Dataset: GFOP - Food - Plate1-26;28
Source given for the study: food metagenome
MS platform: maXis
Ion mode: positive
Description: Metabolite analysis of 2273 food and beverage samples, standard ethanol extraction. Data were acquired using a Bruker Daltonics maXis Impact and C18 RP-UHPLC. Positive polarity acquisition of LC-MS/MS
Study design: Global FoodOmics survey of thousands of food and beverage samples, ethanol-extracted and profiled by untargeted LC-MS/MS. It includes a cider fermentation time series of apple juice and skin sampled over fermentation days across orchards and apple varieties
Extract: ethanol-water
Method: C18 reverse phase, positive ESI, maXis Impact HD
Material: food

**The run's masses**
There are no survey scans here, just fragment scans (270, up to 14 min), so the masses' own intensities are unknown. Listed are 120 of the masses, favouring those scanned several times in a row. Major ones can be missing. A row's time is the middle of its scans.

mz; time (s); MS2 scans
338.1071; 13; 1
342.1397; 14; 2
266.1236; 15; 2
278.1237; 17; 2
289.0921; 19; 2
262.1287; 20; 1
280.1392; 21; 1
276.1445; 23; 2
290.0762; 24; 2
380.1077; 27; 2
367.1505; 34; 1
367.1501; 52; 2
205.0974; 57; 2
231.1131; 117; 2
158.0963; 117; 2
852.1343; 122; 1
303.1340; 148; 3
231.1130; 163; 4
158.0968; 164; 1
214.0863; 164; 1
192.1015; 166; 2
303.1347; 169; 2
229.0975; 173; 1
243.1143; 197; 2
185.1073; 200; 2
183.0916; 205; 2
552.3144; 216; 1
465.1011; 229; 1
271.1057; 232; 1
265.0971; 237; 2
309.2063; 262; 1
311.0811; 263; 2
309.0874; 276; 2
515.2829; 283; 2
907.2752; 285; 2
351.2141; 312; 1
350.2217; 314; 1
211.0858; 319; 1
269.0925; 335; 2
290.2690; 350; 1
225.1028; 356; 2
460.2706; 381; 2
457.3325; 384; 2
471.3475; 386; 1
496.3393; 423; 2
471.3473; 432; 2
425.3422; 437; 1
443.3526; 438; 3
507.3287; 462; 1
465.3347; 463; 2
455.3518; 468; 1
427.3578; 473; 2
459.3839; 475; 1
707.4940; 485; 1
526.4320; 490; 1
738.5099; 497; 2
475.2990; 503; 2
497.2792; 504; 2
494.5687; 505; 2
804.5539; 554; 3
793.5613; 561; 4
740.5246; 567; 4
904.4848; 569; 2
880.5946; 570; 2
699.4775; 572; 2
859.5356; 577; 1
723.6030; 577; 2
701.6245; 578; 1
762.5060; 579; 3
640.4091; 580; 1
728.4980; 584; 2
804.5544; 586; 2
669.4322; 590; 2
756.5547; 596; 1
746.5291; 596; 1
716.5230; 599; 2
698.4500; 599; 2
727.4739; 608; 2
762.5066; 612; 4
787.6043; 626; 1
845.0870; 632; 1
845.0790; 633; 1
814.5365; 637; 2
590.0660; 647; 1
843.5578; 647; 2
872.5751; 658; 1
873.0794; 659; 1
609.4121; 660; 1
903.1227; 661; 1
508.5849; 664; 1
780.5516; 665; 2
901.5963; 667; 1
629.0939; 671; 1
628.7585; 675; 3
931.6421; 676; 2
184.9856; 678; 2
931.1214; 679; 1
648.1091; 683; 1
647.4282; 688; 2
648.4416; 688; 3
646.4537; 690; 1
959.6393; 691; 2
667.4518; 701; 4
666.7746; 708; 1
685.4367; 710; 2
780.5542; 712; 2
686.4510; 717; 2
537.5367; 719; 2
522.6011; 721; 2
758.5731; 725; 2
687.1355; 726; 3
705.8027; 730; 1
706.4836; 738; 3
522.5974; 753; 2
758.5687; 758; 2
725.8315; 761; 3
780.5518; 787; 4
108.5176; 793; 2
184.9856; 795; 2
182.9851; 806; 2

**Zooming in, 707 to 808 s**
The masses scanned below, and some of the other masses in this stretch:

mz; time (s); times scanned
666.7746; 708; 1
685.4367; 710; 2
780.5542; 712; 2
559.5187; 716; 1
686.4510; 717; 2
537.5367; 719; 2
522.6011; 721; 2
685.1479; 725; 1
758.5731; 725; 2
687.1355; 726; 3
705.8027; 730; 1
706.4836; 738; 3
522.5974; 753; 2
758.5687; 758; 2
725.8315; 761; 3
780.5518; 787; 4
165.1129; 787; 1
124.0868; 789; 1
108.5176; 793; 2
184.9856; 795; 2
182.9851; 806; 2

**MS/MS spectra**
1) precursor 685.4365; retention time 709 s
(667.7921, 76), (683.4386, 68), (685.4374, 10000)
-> The ion is C42H63NaO4P+. This ion alone may not settle the call.

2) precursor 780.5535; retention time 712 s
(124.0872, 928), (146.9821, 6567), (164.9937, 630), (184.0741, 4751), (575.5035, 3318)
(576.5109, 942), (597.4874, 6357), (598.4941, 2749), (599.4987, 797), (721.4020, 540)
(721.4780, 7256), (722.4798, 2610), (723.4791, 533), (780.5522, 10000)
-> A weak lead: PC 36:5, C44H78NO8P, [M+H]+. (p = 0.58).
Annotated peaks:
780.5522 precursor
721.4780 C41H70O8P+ (loss of C3H9N)
575.5035 C37H67O4+
184.0741 C5H15NO4P+
164.9937 C4H6O5P+

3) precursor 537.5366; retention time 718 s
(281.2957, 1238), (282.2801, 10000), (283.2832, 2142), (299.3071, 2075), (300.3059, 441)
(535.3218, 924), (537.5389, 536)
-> [M+H]+ of C34H68N2O2; a weak lead is N-[2-(hexadecanoylamino)ethyl]hexadecanamide, CCCCCCCCCCCCCCCC(=O)NCCNC(=O)CCCCCCCCCCCCCCC or something close to it. (p = 0.68). Likely class: Fatty Acyls.
Annotated peaks:
537.5389 precursor
299.3071 C18H39N2O+
282.2801 C18H36NO+
281.2957 C18H37N2+

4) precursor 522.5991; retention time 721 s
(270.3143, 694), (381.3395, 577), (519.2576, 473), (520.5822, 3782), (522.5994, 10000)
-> The ion is C36H76N+.

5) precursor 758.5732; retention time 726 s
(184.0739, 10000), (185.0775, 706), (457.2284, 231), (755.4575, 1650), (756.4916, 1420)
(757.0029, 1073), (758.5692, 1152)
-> [M+H]+ of PC 34:2, C42H80NO8P (rule-based lipid annotation). Only the total of carbons and double bonds is known.
Annotated peaks:
758.5692 precursor
184.0739 C5H15NO4P+

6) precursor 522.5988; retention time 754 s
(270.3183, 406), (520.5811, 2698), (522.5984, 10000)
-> The ion is C36H76N+. A better scan would help confirm this.

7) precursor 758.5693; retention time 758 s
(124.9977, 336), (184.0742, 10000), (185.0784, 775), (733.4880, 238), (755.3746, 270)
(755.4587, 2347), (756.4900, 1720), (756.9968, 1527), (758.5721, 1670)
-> phosphatidylcholine; PC 34:2; C42H80NO8P; [M+H]+. Sum composition; the individual chains are not resolved.
Annotated peaks:
758.5721 precursor
184.0742 C5H15NO4P+

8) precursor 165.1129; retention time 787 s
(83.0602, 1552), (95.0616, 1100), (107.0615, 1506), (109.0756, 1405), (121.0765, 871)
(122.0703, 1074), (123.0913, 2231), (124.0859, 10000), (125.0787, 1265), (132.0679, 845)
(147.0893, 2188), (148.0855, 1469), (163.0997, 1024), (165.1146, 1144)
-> Ion formula probably C8H13N4+. (p = 0.81).
Annotated peaks:
165.1146 precursor
124.0859 C6H10N3+ (loss of C2H3N)
123.0913 C7H11N2+ (loss of CH2N2)
122.0703 C6H8N3+ (loss of C2H5N)
121.0765 C7H9N2+ (loss of CH4N2)
109.0756 C6H9N2+ (loss of C2H4N2)
83.0602 C4H7N2+ (loss of C4H6N2)

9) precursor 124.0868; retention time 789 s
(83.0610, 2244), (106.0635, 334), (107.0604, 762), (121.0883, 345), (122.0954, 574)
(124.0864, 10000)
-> The ion is C6H10N3+. (p = 1.00). Likely class: Diazines.
Annotated peaks:
124.0864 precursor
107.0604 C6H7N2+ (loss of NH3)
83.0610 C4H7N2+ (loss of C2H3N)

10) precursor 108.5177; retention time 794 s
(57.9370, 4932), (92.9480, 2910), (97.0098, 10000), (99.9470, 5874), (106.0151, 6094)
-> Reads as inorganic or metal-containing ion. A better scan would help confirm this. (p = 0.77)

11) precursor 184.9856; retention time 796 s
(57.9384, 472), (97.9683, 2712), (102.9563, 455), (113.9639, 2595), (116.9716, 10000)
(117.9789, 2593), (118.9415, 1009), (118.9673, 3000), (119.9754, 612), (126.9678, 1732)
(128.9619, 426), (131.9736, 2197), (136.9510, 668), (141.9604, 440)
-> Reads as inorganic or metal-containing ion. (p = 0.80)

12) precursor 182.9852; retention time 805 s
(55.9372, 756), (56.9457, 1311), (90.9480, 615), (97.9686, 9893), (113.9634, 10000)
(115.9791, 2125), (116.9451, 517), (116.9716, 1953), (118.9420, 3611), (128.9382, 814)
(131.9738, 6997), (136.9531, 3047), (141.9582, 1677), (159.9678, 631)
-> Reads as inorganic or metal-containing ion. (p = 0.80)

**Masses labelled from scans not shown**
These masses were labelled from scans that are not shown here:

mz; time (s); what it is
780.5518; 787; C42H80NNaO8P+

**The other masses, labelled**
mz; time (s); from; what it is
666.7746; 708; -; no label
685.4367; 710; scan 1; probably C42H63NaO4P+
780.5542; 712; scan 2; tentatively PC 36:5, C44H78NO8P [M+H]+
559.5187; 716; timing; probably [M+Na]+ of the molecule that gives 537.5367 (tentatively N-[2-(hexadecanoylamino)ethyl]hexadecanamide or an isomer), usually a lab contaminant
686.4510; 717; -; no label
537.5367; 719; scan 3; tentatively N-[2-(hexadecanoylamino)ethyl]hexadecanamide or an isomer, C34H68N2O2 [M+H]+, usually a lab contaminant
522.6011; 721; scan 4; probably C36H76N+
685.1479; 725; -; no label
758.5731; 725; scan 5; PC 34:2, C42H80NO8P [M+H]+
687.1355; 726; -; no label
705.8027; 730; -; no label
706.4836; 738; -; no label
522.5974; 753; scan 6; probably C36H76N+
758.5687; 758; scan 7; PC 34:2, C42H80NO8P [M+H]+
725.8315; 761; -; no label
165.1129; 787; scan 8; tentatively C8H13N4+
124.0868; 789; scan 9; C6H10N3+
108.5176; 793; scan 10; probably an inorganic or metal-containing ion
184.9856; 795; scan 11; probably an inorganic or metal-containing ion
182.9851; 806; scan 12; probably an inorganic or metal-containing ion

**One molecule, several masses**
- At 719 s, 2 masses probably come from one molecule, tentatively N-[2-(hexadecanoylamino)ethyl]hexadecanamide or an isomer (C34H68N2O2), usually a lab contaminant: 537.5367 [M+H]+ and 559.5187 [M+Na]+.